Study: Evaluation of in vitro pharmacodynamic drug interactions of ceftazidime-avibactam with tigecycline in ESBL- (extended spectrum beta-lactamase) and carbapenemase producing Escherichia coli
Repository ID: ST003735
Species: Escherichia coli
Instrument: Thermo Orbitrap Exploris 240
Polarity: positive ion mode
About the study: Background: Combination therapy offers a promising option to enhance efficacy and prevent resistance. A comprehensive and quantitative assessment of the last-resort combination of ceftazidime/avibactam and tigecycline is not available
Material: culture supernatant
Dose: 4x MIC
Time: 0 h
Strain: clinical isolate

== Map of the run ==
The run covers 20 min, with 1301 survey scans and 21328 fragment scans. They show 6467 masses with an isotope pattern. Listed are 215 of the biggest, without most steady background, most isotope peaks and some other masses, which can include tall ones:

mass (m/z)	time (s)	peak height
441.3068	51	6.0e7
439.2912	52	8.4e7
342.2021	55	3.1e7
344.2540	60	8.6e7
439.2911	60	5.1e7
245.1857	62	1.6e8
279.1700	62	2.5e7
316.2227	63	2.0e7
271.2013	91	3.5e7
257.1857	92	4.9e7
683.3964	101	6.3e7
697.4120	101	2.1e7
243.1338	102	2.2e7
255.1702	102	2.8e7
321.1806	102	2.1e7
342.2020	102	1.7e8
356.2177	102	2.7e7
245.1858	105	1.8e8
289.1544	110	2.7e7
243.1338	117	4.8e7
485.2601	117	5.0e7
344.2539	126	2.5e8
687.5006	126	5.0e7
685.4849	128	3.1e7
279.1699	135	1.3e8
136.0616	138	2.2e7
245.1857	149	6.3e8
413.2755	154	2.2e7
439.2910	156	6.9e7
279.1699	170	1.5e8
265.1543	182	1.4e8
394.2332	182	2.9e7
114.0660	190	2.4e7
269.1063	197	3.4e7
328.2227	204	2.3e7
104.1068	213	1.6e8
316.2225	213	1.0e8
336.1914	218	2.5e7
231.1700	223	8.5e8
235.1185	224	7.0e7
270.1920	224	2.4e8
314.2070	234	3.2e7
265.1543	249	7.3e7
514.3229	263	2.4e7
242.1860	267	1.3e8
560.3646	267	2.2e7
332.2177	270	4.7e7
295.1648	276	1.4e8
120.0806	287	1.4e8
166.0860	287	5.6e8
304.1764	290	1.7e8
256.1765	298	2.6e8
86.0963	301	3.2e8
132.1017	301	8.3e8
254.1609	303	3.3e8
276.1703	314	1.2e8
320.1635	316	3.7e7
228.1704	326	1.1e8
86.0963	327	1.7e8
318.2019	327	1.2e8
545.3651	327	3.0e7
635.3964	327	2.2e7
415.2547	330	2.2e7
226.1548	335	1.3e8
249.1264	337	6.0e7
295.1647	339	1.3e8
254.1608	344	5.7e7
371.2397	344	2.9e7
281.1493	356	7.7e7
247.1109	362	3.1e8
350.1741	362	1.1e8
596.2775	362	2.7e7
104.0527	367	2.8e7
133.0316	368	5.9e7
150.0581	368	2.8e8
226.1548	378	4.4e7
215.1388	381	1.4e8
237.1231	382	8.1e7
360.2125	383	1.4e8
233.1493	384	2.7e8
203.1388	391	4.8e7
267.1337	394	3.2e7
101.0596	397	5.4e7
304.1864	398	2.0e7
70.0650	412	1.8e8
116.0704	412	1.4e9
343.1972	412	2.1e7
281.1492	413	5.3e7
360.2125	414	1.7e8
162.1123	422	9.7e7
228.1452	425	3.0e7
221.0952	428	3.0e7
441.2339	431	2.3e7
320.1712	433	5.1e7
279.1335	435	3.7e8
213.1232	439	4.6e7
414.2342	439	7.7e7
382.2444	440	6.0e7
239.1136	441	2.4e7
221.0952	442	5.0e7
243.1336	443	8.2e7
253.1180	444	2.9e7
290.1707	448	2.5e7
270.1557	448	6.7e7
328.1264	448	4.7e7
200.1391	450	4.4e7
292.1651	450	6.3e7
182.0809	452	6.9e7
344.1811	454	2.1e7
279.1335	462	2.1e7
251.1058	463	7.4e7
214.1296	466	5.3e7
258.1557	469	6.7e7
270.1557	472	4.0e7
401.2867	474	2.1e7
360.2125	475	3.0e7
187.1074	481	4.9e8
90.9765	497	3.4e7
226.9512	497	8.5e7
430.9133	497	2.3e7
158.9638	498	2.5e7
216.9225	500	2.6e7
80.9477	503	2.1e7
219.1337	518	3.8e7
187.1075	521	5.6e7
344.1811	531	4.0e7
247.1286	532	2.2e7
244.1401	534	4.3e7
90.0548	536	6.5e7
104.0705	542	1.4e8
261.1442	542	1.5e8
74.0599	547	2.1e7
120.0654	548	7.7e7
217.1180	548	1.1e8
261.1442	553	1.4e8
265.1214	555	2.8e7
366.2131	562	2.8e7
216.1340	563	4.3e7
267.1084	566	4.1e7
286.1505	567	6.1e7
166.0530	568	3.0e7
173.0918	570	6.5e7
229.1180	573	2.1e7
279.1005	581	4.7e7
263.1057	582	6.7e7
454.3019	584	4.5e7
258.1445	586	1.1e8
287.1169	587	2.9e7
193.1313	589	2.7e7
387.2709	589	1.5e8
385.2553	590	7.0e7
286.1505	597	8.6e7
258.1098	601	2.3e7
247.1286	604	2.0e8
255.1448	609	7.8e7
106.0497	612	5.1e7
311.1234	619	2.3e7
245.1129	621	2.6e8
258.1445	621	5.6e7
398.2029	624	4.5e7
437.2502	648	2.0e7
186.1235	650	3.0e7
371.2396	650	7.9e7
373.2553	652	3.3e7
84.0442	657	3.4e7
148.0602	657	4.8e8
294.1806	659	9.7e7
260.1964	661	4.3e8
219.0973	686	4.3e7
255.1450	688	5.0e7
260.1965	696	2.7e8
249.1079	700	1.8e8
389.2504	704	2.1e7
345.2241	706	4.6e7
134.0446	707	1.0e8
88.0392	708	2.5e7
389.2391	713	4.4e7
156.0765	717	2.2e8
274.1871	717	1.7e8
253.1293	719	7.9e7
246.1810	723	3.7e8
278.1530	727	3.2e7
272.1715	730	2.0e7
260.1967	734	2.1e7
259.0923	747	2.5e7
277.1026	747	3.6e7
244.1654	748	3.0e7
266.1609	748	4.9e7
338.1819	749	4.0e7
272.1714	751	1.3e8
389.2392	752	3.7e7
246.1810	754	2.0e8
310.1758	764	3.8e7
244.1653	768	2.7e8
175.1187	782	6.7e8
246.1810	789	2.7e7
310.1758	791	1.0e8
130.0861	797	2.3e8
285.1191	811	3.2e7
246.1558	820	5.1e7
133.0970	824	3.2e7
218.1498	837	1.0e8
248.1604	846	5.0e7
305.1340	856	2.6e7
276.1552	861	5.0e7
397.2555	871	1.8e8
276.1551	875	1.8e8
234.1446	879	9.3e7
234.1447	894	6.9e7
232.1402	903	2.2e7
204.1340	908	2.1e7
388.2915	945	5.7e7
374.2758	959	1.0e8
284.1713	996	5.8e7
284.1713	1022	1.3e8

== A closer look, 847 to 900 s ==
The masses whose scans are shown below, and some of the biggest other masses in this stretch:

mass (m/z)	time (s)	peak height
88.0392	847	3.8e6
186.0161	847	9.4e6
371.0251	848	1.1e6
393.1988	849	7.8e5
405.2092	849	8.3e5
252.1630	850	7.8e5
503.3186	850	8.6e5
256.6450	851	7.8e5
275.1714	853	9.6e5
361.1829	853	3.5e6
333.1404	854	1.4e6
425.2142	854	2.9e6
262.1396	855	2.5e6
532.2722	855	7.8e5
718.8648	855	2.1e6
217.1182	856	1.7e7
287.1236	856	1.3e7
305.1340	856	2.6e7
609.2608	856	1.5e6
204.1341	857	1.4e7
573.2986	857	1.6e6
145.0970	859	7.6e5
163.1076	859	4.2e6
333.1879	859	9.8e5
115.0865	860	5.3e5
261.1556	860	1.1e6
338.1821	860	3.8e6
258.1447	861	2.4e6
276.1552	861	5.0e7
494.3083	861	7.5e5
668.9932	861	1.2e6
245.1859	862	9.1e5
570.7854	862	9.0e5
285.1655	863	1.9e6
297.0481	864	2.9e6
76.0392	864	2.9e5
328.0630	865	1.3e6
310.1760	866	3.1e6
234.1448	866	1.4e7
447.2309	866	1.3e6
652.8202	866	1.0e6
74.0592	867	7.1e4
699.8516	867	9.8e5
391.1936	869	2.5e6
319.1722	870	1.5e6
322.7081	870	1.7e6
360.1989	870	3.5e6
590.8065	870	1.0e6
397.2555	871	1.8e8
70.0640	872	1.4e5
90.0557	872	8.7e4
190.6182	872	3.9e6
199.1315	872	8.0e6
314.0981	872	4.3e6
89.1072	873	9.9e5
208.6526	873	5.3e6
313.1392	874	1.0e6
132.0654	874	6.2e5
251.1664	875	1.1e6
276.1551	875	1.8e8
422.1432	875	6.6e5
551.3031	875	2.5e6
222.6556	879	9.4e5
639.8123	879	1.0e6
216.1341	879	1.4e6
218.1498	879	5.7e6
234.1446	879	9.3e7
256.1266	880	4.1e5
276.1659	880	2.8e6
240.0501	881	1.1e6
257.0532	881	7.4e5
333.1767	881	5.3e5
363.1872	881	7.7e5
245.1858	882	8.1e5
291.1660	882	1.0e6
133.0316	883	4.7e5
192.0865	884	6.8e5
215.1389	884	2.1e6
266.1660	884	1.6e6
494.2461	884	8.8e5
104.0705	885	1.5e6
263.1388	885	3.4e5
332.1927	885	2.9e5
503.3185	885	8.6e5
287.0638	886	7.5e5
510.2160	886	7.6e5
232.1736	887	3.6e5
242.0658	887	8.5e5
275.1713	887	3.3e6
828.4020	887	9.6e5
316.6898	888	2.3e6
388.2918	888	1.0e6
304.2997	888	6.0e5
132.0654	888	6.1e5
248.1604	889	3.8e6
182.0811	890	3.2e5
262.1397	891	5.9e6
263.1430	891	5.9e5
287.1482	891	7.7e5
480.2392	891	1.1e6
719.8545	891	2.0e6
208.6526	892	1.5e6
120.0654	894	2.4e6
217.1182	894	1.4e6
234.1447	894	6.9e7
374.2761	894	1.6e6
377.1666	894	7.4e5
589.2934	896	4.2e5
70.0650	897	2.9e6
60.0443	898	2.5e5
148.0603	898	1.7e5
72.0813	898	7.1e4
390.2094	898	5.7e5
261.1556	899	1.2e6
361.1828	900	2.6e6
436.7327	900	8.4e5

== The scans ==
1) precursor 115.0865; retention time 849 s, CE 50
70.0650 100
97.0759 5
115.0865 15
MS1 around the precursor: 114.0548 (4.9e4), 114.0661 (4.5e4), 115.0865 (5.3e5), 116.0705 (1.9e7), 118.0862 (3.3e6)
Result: Ion formula C5H11N2O+; adduct and structure open.
Annotated peaks:
- 115.0865 C5H11N2O+ precursor
- 97.0759 C5H9N2+ loss of H2O
- 70.0650 C4H8N+ loss of CH3NO

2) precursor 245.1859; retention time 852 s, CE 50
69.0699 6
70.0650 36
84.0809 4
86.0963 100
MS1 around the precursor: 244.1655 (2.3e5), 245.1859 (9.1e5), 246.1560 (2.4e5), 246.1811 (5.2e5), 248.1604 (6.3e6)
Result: [M+H]+ of C12H24N2O3; a weak lead is H-Leu-Ile-OH, CCC(C)C(NC(=O)C(N)CC(C)C)C(=O)O or something close to it.
Annotated peaks:
- 86.0963 C5H12N+
- 84.0809 C5H10N+
- 70.0650 C4H8N+
- 69.0699 C5H9+

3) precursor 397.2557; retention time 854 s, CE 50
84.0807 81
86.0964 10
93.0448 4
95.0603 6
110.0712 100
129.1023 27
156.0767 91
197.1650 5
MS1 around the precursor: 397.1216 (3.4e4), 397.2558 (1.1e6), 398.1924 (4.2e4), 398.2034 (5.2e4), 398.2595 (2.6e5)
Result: [M+H]+ of C18H32N6O4; a weak lead is CC(C)CC(NC(=O)C(N)CCCCN)C(=O)NC(Cc1cnc[nH]1)C(=O)O or something close to it.
Structure candidates for C18H32N6O4 [M+H]+, most likely first:
- CC(C)CC(NC(=O)C(N)CCCCN)C(=O)NC(Cc1cnc[nH]1)C(=O)O: 7%
- CCC(C)C(NC(=O)C(N)CCCCN)C(=O)NC(Cc1cnc[nH]1)C(=O)O: 7%
- not listed: 86%
Annotated peaks:
- 197.1650 C11H21N2O+
- 156.0767 C6H10N3O2+
- 129.1023 C6H13N2O+
- 110.0712 C5H8N3+
- 95.0603 C5H7N2+
- 93.0448 C5H5N2+
- 86.0964 C5H12N+
- 84.0807 C5H10N+

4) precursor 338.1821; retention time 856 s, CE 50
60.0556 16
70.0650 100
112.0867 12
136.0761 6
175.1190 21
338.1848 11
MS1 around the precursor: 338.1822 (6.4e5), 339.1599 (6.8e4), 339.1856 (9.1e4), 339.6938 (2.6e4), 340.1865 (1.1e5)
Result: [M+H]+ of C15H23N5O4; a weak lead is Arginyltyrosine, N=C(N)NCCCC(N)C(=O)NC(Cc1ccc(O)cc1)C(=O)O or something close to it.
Structure candidates for C15H23N5O4 [M+H]+, most likely first:
- Arginyltyrosine, N=C(N)NCCCC(N)C(=O)NC(Cc1ccc(O)cc1)C(=O)O: 13%
- Kyotorphin, N=C(N)NCCCC(NC(=O)C(N)Cc1ccc(O)cc1)C(=O)O: 10%
- not listed: 77%
Annotated peaks:
- 338.1848 C15H24N5O4+ precursor
- 175.1190 C6H15N4O2+
- 136.0761 C8H10NO+
- 112.0867 C5H10N3+
- 70.0650 C4H8N+

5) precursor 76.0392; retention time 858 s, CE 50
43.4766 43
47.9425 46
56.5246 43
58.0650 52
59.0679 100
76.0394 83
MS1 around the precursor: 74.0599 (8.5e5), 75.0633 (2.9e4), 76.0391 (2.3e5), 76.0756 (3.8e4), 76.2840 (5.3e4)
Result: Tentative composition C2H6NO2+. Some main peaks are unassigned, so the spectrum may be mixed.

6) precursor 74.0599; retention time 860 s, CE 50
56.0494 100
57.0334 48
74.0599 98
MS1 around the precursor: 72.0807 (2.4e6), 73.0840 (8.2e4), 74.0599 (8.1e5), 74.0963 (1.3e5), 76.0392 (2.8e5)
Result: Ion formula C3H8NO+; adduct and structure open. Possibly formed in the source.
Annotated peaks:
- 74.0599 C3H8NO+ precursor
- 57.0334 C3H5O+ loss of NH3
- 56.0494 C3H6N+ loss of H2O

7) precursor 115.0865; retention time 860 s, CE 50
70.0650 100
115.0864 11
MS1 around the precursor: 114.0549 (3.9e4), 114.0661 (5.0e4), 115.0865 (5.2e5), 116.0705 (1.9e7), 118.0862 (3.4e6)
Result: Ion formula C5H11N2O+; adduct and structure open. A better scan would help confirm this.
Annotated peaks:
- 115.0864 C5H11N2O+ precursor
- 70.0650 C4H8N+ loss of CH3NO

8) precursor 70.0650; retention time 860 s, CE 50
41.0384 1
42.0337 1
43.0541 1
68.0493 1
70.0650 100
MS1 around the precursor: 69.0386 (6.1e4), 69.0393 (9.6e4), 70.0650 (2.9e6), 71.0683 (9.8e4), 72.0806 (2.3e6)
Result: Ion formula C4H8N+; adduct and structure open. Possibly formed in the source.
Annotated peaks:
- 70.0650 C4H8N+ precursor
- 43.0541 C3H7+ loss of HCN
- 42.0337 C2H4N+ loss of C2H4
- 41.0384 C3H5+ loss of CH3N

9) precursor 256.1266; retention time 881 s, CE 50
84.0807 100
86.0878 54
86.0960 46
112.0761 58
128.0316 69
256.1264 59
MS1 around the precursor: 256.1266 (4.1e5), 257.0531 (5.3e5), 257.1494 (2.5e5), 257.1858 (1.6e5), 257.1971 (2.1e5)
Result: Likely formula C9H19N3O4 ([M+Na]+, ion C9H19N3NaO4+). This ion alone may not settle the call.
Annotated peaks:
- 256.1264 C9H19N3NaO4+ precursor
- 128.0316 C3H7NNaO3+
- 112.0761 C6H10NO+
- 86.0960 C5H12N+
- 84.0807 C5H10N+

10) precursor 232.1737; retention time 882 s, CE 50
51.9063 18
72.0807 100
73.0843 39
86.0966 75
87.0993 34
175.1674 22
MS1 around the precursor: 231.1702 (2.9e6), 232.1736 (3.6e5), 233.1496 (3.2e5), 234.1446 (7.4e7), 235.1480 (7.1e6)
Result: [M+H]+ of C11H22N2O3; a weak lead is ValylIsoleucine, CCC(C)C(NC(=O)C(N)C(C)C)C(=O)O or something close to it. The selected precursor is its M+1 isotope peak.

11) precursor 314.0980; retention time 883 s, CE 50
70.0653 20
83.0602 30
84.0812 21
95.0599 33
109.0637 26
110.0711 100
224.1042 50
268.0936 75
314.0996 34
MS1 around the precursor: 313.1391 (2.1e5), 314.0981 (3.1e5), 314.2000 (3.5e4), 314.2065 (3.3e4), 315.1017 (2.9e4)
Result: Likely formula C12H15N3O7 ([M+H]+, ion C12H16N3O7+).
Annotated peaks:
- 314.0996 C12H16N3O7+ precursor
- 110.0711 C5H8N3+
- 109.0637 C5H7N3+•
- 95.0599 C5H7N2+
- 84.0812 C5H10N+
- 83.0602 C4H7N2+
- 70.0653 C4H8N+

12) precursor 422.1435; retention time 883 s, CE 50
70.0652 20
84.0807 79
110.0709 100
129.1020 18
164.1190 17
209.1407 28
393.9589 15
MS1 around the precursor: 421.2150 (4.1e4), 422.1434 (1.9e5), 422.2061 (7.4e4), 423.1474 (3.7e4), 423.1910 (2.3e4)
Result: Likely formula C14H24N5O8P ([M+H]+, ion C14H25N5O8P+). A better scan would help confirm this.
Structure candidates for C14H24N5O8P [M+H]+, most likely first:
- CC(C)C(NC(=O)C(N)Cc1cnc[nH]1)C(=O)NC(COP(=O)(O)O)C(=O)O (in silico): 18%
- not listed: 82%
Annotated peaks:
- 129.1020 C6H13N2O+
- 110.0709 C5H8N3+
- 84.0807 C5H10N+
- 70.0652 C4H8N+

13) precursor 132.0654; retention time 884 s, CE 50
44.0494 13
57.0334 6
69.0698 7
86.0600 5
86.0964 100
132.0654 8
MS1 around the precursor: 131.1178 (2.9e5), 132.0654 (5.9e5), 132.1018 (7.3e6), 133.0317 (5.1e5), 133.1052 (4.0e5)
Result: Ion formula C5H10NO3+; adduct and structure open. Some main peaks are unassigned, so the spectrum may be mixed. The spectrum may be mixed.

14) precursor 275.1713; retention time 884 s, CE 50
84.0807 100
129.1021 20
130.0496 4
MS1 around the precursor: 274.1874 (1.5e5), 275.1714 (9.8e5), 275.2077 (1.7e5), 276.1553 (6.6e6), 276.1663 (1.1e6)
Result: [M+H]+ of C11H22N4O4; a weak lead is Lys-Gln, NCCCCC(N)C(=O)NC(CCC(N)=O)C(=O)O or something close to it.
Annotated peaks:
- 130.0496 C5H8NO3+
- 129.1021 C6H13N2O+
- 84.0807 C5H10N+

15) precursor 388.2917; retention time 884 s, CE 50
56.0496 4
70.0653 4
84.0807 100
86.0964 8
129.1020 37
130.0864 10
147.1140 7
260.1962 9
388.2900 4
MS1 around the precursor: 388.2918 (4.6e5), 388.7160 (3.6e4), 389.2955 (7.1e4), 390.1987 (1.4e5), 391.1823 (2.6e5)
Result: Likely formula C18H37N5O4 ([M+H]+, ion C18H38N5O4+).
Structure candidates for C18H37N5O4 [M+H]+, most likely first:
- lysylleucyllysine, CC(C)CC(NC(=O)C(N)CCCCN)C(=O)NC(CCCCN)C(=O)O: 13%
- leucyllysyllysine, CC(C)CC(N)C(=O)NC(CCCCN)C(=O)NC(CCCCN)C(=O)O: 4%
- lysylisoleucyllysine, CCC(C)C(NC(=O)C(N)CCCCN)C(=O)NC(CCCCN)C(=O)O: 4%
- not listed: 79%
Annotated peaks:
- 388.2900 C18H38N5O4+ precursor
- 260.1962 C12H26N3O3+
- 130.0864 C6H12NO2+
- 129.1020 C6H13N2O+
- 86.0964 C5H12N+
- 84.0807 C5H10N+
- 70.0653 C4H8N+
- 56.0496 C3H6N+

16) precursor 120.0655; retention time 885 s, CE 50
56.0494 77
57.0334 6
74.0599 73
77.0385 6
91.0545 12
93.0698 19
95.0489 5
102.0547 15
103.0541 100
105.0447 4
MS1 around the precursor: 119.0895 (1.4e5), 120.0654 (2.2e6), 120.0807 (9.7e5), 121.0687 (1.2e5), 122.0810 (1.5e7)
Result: Ion formula C4H10NO3+; adduct and structure open. Likely class: Carboxylic acids and derivatives.
Annotated peaks:
- 102.0547 C4H8NO2+ loss of H2O
- 74.0599 C3H8NO+ loss of CH2O2
- 57.0334 C3H5O+ loss of CH5NO2
- 56.0494 C3H6N+ loss of CH2O2 + H2O

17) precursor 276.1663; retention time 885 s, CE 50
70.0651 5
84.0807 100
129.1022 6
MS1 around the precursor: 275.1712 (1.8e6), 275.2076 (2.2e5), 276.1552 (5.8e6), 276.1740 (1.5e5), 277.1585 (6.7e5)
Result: Ranked ion formulas (unconfirmed): C10H22N5O4+, score 0.90. If right, neutral C10H21N5O4, [M+H]+. If C10H22N5O4+: fragments: 129.1022 C6H13N2O+, 84.0807 C5H10N+, 70.0651 C4H8N+. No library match. The spectrum may be mixed.

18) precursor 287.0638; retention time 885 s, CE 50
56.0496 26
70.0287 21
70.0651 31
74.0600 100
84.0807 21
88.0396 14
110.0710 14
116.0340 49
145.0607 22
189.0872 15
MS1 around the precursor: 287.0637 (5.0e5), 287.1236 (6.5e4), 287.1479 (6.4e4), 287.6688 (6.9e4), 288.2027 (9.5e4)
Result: Likely formula C7H15N2O8P ([M+H]+, ion C7H16N2O8P+).
Structure candidates for C7H15N2O8P [M+H]+, most likely first:
- CC(O)C(N)C(=O)NC(COP(=O)(O)O)C(=O)O (in silico): 16%
- CC(O)C(N)C(=O)OCC(N)C(=O)OP(=O)(O)O: 3%
- not listed: 81%
Annotated peaks:
- 189.0872 C7H13N2O4+ loss of H3PO4
- 145.0607 C5H9N2O3+
- 116.0340 C4H6NO3+
- 88.0396 C3H6NO2+
- 84.0807 C5H10N+
- 74.0600 C3H8NO+
- 70.0651 C4H8N+
- 70.0287 C3H4NO+
- 56.0496 C3H6N+

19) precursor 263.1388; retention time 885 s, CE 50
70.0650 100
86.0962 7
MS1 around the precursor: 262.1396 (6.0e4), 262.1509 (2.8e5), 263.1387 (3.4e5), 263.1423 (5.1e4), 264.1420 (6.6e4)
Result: Likely formula C14H18N2O3 ([M+H]+, ion C14H19N2O3+).
Annotated peaks:
- 86.0962 C5H12N+
- 70.0650 C4H8N+

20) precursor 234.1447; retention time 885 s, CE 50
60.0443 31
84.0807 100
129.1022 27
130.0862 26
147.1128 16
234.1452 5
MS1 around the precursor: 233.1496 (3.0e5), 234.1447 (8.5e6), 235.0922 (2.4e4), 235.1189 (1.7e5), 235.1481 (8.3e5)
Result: Elutes with scan 9, and the two masses fit one molecule, C9H19N3O4, as [M+Na]+ there and [M+H]+ here. Likely Seryl-lysine, NCCCCC(NC(=O)C(N)CO)C(=O)O or a close isomer (C9H19N3O4, [M+H]+).
Annotated peaks:
- 234.1452 C9H20N3O4+ precursor
- 147.1128 C6H15N2O2+ loss of C3H5NO2
- 130.0862 C6H12NO2+
- 129.1022 C6H13N2O+
- 84.0807 C5H10N+
- 60.0443 C2H6NO+

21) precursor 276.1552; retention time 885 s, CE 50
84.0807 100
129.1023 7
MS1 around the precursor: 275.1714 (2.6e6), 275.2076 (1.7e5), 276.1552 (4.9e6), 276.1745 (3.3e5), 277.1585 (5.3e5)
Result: [M+H]+ of C11H21N3O5; a weak lead is lysylglutamic acid, NCCCCC(N)C(=O)NC(CCC(=O)O)C(=O)O or something close to it.
Annotated peaks:
- 129.1023 C6H13N2O+
- 84.0807 C5H10N+

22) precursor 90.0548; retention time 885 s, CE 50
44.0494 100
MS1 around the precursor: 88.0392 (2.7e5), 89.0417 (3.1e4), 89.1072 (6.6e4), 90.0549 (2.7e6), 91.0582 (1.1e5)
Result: Tentatively Alanine, CC(N)C(=O)O (C3H7NO2, [M+H]+).
Structure candidates for C3H7NO2 [M+H]+, most likely first:
- Alanine, CC(N)C(=O)O: 51%
- Sarcosine, CNCC(=O)O: 13%
- not listed: 36%
Annotated peaks:
- 44.0494 C2H6N+ loss of CH2O2

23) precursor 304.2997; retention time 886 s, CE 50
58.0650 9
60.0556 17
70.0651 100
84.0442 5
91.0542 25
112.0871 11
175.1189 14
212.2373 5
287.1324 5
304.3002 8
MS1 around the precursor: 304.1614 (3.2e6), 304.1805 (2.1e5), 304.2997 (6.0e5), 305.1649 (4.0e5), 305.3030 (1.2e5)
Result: [M]+ of C21H38N; a weak lead is Benzododecinium, CCCCCCCCCCCC[N+](C)(C)Cc1ccccc1 or something close to it. The spectrum may be mixed.
Annotated peaks:
- 304.3002 C21H38N+ precursor
- 212.2373 C14H30N+ loss of C7H8
- 91.0542 C7H7+
- 70.0651 C4H8N+
- 58.0650 C3H8N+

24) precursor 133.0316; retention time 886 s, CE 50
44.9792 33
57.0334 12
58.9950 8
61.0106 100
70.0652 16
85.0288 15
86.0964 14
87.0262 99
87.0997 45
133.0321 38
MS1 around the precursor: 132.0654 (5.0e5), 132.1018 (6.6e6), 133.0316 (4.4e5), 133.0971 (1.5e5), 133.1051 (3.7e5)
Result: Precursor loses CH2O2 to 87.0262. Fragments with one fitting formula: 85.0288 C4H5O2+, 57.0334 C3H5O+. No formula scored well. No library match. The spectrum may be mixed.

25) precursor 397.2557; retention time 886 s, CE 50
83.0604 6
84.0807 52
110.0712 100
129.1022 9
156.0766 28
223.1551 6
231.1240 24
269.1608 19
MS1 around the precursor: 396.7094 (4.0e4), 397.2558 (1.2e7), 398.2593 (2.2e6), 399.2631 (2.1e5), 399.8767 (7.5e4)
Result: [M+H]+ of C18H32N6O4; a weak lead is CC(C)CC(NC(=O)C(Cc1cnc[nH]1)NC(=O)C(N)CCCCN)C(=O)O or something close to it.
Annotated peaks:
- 269.1608 C12H21N4O3+
- 223.1551 C11H19N4O+
- 156.0766 C6H10N3O2+
- 129.1022 C6H13N2O+
- 110.0712 C5H8N3+
- 84.0807 C5H10N+
- 83.0604 C4H7N2+

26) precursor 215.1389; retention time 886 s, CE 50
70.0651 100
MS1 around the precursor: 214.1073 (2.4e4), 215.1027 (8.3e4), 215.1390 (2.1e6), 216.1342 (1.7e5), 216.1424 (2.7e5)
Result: Likely H-Pro-Val-OH, CC(C)C(NC(=O)C1CCCN1)C(=O)O or a close isomer (C10H18N2O3, [M+H]+). Likely class: Carboxylic acids and derivatives.
Annotated peaks:
- 70.0651 C4H8N+

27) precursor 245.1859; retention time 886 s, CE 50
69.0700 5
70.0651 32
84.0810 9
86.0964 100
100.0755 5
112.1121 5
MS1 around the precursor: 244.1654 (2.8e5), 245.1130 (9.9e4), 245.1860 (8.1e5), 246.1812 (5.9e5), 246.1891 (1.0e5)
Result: [M+H]+ of C12H24N2O3; a weak lead is H-Leu-Ile-OH, CCC(C)C(NC(=O)C(N)CC(C)C)C(=O)O or something close to it.
Annotated peaks:
- 112.1121 C7H14N+
- 100.0755 C5H10NO+
- 86.0964 C5H12N+
- 84.0810 C5H10N+
- 70.0651 C4H8N+
- 69.0700 C5H9+

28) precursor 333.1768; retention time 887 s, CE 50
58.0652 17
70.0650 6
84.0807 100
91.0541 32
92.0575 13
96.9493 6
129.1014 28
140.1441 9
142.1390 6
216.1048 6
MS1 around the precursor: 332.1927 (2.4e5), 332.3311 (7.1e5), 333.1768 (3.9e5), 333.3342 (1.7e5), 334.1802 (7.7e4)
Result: Likely formula C13H24N4O6 ([M+H]+, ion C13H25N4O6+).
Annotated peaks:
- 140.1441 C9H18N+
- 129.1014 C6H13N2O+
- 91.0541 C7H7+
- 84.0807 C5H10N+
- 70.0650 C4H8N+
- 58.0652 C3H8N+

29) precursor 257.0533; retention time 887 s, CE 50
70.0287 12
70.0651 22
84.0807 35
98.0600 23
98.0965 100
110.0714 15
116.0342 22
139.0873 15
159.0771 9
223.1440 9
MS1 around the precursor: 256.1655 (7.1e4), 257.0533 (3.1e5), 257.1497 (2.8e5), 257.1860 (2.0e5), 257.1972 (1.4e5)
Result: Fragments with one fitting formula: 116.0342 C4H6NO3+, 110.0714 C5H8N3+, 98.0600 C5H8NO+, 70.0651 C4H8N+, 70.0287 C3H4NO+. No formula scored well. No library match. The spectrum may be mixed.

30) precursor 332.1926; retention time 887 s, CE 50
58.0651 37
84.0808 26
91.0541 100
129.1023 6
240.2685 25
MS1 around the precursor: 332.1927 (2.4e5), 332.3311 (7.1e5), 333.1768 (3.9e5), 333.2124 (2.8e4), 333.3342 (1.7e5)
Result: Ion formula C13H26N5O5+; adduct and structure open. This ion alone may not settle the call.
Annotated peaks:
- 129.1023 C6H13N2O+
- 91.0541 C7H7+
- 84.0808 C5H10N+
- 58.0651 C3H8N+

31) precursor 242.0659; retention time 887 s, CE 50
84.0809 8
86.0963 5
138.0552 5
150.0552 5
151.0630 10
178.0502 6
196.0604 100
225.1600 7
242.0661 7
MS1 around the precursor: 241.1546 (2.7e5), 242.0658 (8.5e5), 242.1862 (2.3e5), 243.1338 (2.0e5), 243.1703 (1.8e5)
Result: Likely formula C10H11NO6 ([M+H]+, ion C10H12NO6+).
Structure candidates for C10H11NO6 [M+H]+, most likely first:
- O=C(O)CN(CC(=O)O)c1ccc(O)c(O)c1 (in silico): 9%
- O=C(O)CN(CC(=O)O)c1cc(O)cc(O)c1 (in silico): 3%
- not listed: 88%
Annotated peaks:
- 242.0661 C10H12NO6+ precursor
- 196.0604 C9H10NO4+ loss of CH2O2
- 178.0502 C9H8NO3+ loss of CH2O2 + H2O
- 150.0552 C8H8NO2+ loss of C2H4O4
- 138.0552 C7H8NO2+

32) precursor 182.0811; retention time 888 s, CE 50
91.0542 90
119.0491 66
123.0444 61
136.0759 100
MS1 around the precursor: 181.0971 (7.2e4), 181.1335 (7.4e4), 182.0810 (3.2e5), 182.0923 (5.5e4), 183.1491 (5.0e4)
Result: [M+H]+ of C9H11NO3; a weak lead is Tyrosine, NC(Cc1ccc(O)cc1)C(=O)O or something close to it.
Structure candidates for C9H11NO3 [M+H]+, most likely first:
- Tyrosine, NC(Cc1ccc(O)cc1)C(=O)O: 43%
- 3-Hydroxyphenylalanine, NC(Cc1cccc(O)c1)C(=O)O: 5%
- o-Tyrosine, NC(Cc1ccccc1O)C(=O)O: 5%
- not listed: 47%
Annotated peaks:
- 136.0759 C8H10NO+ loss of CH2O2
- 123.0444 C7H7O2+ loss of C2H5NO
- 119.0491 C8H7O+ loss of CH5NO2
- 91.0542 C7H7+ loss of C2H5NO3

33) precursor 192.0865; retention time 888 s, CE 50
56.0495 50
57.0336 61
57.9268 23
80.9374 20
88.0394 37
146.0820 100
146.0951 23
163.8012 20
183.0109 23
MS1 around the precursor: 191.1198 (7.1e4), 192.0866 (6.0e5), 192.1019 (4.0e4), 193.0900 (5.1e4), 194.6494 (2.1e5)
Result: Likely formula C7H13NO5 ([M+H]+, ion C7H14NO5+). A better scan would help confirm this.
Annotated peaks:
- 146.0820 C6H12NO3+ loss of CH2O2
- 88.0394 C3H6NO2+
- 57.0336 C3H5O+
- 56.0495 C3H6N+

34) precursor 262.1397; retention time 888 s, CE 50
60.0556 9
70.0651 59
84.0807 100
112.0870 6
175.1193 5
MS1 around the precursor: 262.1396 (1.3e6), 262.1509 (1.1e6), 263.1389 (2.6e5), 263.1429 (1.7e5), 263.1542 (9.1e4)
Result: [M+H]+ of C10H19N3O5; a weak lead is Alpha-Aspartyl-lysine, NCCCCC(NC(=O)C(N)CC(=O)O)C(=O)O or something close to it.
Annotated peaks:
- 112.0870 C5H10N3+
- 84.0807 C5H10N+
- 70.0651 C4H8N+

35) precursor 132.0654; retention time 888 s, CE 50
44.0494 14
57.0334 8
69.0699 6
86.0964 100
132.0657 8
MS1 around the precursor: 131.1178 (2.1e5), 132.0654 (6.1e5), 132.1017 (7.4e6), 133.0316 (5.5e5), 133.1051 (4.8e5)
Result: Ion formula C5H10NO3+; adduct and structure open. Some main peaks are unassigned, so the spectrum may be mixed. The spectrum may be mixed.

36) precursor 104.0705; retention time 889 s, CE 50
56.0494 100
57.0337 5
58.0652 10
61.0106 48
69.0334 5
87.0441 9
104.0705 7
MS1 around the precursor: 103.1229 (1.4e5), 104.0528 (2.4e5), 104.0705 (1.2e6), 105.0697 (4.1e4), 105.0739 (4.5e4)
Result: Likely formula C4H9NO2 ([M+H]+, ion C4H10NO2+).
Structure candidates for C4H9NO2 [M+H]+, most likely first:
- (3-aminooxetan-3-yl)methanol, NC1(CO)COC1: 11%
- not listed: 89%
Annotated peaks:
- 104.0705 C4H10NO2+ precursor
- 87.0441 C4H7O2+ loss of NH3
- 69.0334 C4H5O+ loss of H2O + NH3
- 58.0652 C3H8N+ loss of CH2O2
- 57.0337 C3H5O+ loss of CH5NO
- 56.0494 C3H6N+ loss of CH4O2

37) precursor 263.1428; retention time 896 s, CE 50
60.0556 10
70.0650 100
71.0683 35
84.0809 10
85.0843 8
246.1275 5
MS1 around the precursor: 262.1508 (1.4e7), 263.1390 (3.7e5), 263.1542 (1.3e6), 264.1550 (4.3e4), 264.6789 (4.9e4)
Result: [M+H]+ of C10H19N3O5; a weak lead is Alpha-Aspartyl-lysine, NCCCCC(NC(=O)C(N)CC(=O)O)C(=O)O or something close to it. The selected precursor is its M+1 isotope peak. The spectrum may be mixed.

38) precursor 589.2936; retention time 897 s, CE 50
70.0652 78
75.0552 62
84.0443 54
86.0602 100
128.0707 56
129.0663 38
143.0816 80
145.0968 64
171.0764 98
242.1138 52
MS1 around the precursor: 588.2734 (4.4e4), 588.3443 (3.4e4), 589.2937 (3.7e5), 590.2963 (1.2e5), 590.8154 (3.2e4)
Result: Tentative composition C23H41N8O10+.
Annotated peaks:
- 171.0764 C7H11N2O3+
- 145.0968 C6H13N2O2+
- 143.0816 C6H11N2O2+
- 129.0663 C5H9N2O2+
- 128.0707 C6H10NO2+
- 86.0602 C4H8NO+
- 84.0443 C4H6NO+
- 75.0552 C2H7N2O+
- 70.0652 C4H8N+

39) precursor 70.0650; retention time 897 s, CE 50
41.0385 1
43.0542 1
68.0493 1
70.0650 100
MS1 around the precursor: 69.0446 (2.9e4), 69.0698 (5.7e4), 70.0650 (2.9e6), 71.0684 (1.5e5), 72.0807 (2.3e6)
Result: Ion formula C4H8N+; adduct and structure open.
Annotated peaks:
- 70.0650 C4H8N+ precursor
- 43.0542 C3H7+ loss of HCN
- 41.0385 C3H5+ loss of CH3N

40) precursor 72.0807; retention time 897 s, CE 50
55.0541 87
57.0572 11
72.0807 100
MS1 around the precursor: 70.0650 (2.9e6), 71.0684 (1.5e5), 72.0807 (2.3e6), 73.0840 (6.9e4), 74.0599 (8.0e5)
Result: Ion formula C4H10N+; adduct and structure open. Possibly formed in the source.
Annotated peaks:
- 72.0807 C4H10N+ precursor
- 55.0541 C4H7+ loss of NH3

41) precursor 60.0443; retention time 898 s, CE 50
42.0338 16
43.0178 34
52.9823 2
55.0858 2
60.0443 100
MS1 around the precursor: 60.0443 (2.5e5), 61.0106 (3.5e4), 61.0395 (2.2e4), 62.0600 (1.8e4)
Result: Ion formula C2H6NO+; adduct and structure open. Possibly formed in the source.
Annotated peaks:
- 60.0443 C2H6NO+ precursor
- 43.0178 C2H3O+ loss of NH3
- 42.0338 C2H4N+ loss of H2O

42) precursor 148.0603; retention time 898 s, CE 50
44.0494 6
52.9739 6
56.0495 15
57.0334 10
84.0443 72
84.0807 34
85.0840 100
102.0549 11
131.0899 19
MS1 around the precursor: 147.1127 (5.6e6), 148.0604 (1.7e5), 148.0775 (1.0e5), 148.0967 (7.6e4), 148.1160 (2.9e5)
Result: Ion formula C5H10NO4+; adduct and structure open. Possibly formed in the source. The spectrum may be mixed.

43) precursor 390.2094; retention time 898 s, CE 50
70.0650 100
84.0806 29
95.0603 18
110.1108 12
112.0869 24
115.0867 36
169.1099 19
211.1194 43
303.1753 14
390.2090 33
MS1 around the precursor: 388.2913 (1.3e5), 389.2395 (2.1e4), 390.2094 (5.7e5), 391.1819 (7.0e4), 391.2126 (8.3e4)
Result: Likely formula C14H27N7O6 ([M+H]+, ion C14H28N7O6+).
Annotated peaks:
- 390.2090 C14H28N7O6+ precursor
- 211.1194 C9H15N4O2+
- 115.0867 C5H11N2O+
- 112.0869 C5H10N3+
- 95.0603 C5H7N2+
- 84.0806 C5H10N+
- 70.0650 C4H8N+

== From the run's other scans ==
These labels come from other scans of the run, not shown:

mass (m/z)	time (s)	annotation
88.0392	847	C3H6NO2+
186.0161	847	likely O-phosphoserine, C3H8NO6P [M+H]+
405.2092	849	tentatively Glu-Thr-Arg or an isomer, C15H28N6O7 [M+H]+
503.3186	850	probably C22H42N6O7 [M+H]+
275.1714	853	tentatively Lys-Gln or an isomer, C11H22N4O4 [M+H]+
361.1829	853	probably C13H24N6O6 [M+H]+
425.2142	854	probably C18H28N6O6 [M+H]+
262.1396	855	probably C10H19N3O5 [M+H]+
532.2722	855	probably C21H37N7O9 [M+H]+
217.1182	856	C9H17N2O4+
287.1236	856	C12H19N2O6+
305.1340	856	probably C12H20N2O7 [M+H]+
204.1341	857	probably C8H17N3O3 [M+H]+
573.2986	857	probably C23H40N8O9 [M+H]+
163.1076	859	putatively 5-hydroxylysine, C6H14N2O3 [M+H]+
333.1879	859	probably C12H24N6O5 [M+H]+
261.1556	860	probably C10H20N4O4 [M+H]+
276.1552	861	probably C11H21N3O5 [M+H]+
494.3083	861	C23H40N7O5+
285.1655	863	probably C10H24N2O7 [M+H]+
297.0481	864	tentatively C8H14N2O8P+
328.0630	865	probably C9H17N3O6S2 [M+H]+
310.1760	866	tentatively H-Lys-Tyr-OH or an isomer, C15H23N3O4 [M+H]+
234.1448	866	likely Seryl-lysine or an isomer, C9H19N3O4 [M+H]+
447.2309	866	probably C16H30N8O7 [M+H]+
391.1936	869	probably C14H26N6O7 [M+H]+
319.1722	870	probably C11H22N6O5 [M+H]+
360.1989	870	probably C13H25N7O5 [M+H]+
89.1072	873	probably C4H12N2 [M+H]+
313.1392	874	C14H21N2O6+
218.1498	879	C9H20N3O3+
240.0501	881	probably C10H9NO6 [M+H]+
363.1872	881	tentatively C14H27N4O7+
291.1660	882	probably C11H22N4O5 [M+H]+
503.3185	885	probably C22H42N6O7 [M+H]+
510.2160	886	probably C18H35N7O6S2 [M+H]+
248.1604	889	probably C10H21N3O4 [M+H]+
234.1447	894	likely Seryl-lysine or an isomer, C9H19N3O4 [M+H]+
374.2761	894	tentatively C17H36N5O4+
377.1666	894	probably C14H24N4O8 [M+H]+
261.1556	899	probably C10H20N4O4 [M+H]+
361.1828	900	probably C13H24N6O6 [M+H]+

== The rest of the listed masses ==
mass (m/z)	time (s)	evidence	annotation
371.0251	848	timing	probably [2M+H]+ of the molecule that gives 186.0161 (likely O-phosphoserine)
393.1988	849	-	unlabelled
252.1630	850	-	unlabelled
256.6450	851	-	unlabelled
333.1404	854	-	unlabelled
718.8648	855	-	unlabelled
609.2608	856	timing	probably [2M+H]+ of the molecule that gives 305.1340 (C12H20N2O7)
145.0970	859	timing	probably [M+H-H2O]+ of the molecule that gives 163.1076 (putatively 5-hydroxylysine)
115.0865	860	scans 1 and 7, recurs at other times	C5H11N2O+ (perhaps background, or a peak's tail)
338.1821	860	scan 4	tentatively Arginyltyrosine or an isomer, C15H23N5O4 [M+H]+
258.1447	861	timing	probably [M+H-H2O]+ of the molecule that gives 276.1552 (C11H21N3O5)
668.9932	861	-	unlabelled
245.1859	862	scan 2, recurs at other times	tentatively H-Leu-Ile-OH or an isomer, C12H24N2O3 [M+H]+ (perhaps background, or a peak's tail)
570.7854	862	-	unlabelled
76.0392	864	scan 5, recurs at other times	tentatively C2H6NO2+ (the spectrum may be mixed) (perhaps background, or a peak's tail)
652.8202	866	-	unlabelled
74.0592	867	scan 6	C3H8NO+
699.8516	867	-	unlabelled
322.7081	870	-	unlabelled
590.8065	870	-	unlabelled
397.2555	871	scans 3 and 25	tentatively CC(C)CC(NC(=O)C(N)CCCCN)C(=O)NC(Cc1cnc[nH]1)C(=O)O or an isomer, C18H32N6O4 [M+H]+
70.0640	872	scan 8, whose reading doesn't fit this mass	unlabelled
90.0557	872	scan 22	tentatively Alanine, C3H7NO2 [M+H]+
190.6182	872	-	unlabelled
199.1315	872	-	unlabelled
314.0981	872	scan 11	probably C12H15N3O7 [M+H]+
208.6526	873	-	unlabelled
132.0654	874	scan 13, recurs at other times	probably C5H10NO3+ (the spectrum may be mixed) (perhaps background, or a peak's tail)
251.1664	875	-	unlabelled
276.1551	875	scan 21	tentatively lysylglutamic acid or an isomer, C11H21N3O5 [M+H]+
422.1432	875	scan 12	probably C14H24N5O8P [M+H]+
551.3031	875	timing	probably [2M+H]+ of the molecule that gives 276.1551 (tentatively lysylglutamic acid or an isomer)
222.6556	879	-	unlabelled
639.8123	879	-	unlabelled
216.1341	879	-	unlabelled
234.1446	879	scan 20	likely Seryl-lysine or an isomer, C9H19N3O4 [M+H]+
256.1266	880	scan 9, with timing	probably [M+Na]+ of the molecule that gives 234.1446 (likely Seryl-lysine or an isomer)
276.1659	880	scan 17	unlabelled
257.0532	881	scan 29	unlabelled
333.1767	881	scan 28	probably C13H24N4O6 [M+H]+
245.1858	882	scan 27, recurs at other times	tentatively H-Leu-Ile-OH or an isomer, C12H24N2O3 [M+H]+ (perhaps background, or a peak's tail)
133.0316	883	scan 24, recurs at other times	unlabelled (perhaps background, or a peak's tail)
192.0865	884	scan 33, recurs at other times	probably C7H13NO5 [M+H]+ (perhaps background, or a peak's tail)
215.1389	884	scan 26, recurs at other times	likely H-Pro-Val-OH or an isomer, C10H18N2O3 [M+H]+ (perhaps background, or a peak's tail)
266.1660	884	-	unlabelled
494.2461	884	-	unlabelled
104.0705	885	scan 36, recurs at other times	probably C4H9NO2 [M+H]+ (perhaps background, or a peak's tail)
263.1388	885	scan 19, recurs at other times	probably C14H18N2O3 [M+H]+ (perhaps background, or a peak's tail)
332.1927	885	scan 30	probably C13H26N5O5+
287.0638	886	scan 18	probably C7H15N2O8P [M+H]+
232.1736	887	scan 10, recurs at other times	perhaps an isotope peak of C11H23N2O3+ (perhaps background, or a peak's tail)
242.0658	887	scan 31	probably C10H11NO6 [M+H]+
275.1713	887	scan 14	tentatively Lys-Gln or an isomer, C11H22N4O4 [M+H]+
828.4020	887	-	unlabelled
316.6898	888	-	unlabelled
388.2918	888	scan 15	probably C18H37N5O4 [M+H]+
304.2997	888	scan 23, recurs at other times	tentatively Benzododecinium or an isomer, C21H38N [M]+ (the spectrum may be mixed), usually a lab contaminant (perhaps background, or a peak's tail)
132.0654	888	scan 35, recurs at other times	probably C5H10NO3+ (the spectrum may be mixed) (perhaps background, or a peak's tail)
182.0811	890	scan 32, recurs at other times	tentatively Tyrosine or an isomer, C9H11NO3 [M+H]+ (perhaps background, or a peak's tail)
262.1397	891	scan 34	tentatively Alpha-Aspartyl-lysine or an isomer, C10H19N3O5 [M+H]+
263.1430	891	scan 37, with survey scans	probably an isotope peak of 262.1397
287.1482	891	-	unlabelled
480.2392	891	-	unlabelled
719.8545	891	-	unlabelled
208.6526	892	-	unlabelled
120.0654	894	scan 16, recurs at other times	C4H10NO3+ (perhaps background, or a peak's tail)
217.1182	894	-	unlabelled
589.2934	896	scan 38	tentatively C23H41N8O10+
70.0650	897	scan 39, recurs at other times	C4H8N+ (perhaps background, or a peak's tail)
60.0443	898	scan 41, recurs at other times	C2H6NO+ (perhaps background, or a peak's tail)
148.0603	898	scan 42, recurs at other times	probably C5H10NO4+ (the spectrum may be mixed) (perhaps background, or a peak's tail)
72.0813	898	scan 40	C4H10N+
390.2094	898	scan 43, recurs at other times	probably C14H27N7O6 [M+H]+ (perhaps background, or a peak's tail)
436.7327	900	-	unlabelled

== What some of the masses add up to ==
- At 847 s, 2 masses probably come from one molecule, likely O-phosphoserine (C3H8NO6P): 186.0161 [M+H]+ and 371.0251 [2M+H]+.
- At 856 s, 2 masses probably come from one molecule, C12H20N2O7: 305.1340 [M+H]+ and 609.2608 [2M+H]+.
- At 859 s, 2 masses probably come from one molecule, putatively 5-hydroxylysine (C6H14N2O3): 163.1076 [M+H]+ and 145.0970 [M+H-H2O]+.
- At 861 s, 2 masses probably come from one molecule, C11H21N3O5: 276.1552 [M+H]+ and 258.1447 [M+H-H2O]+.
- At 875 s, 2 masses probably come from one molecule, tentatively lysylglutamic acid or an isomer (C11H21N3O5): 276.1551 [M+H]+ and 551.3031 [2M+H]+.
- At 879 s, 2 masses probably come from one molecule, likely Seryl-lysine or an isomer (C9H19N3O4): 234.1446 [M+H]+ and 256.1266 [M+Na]+.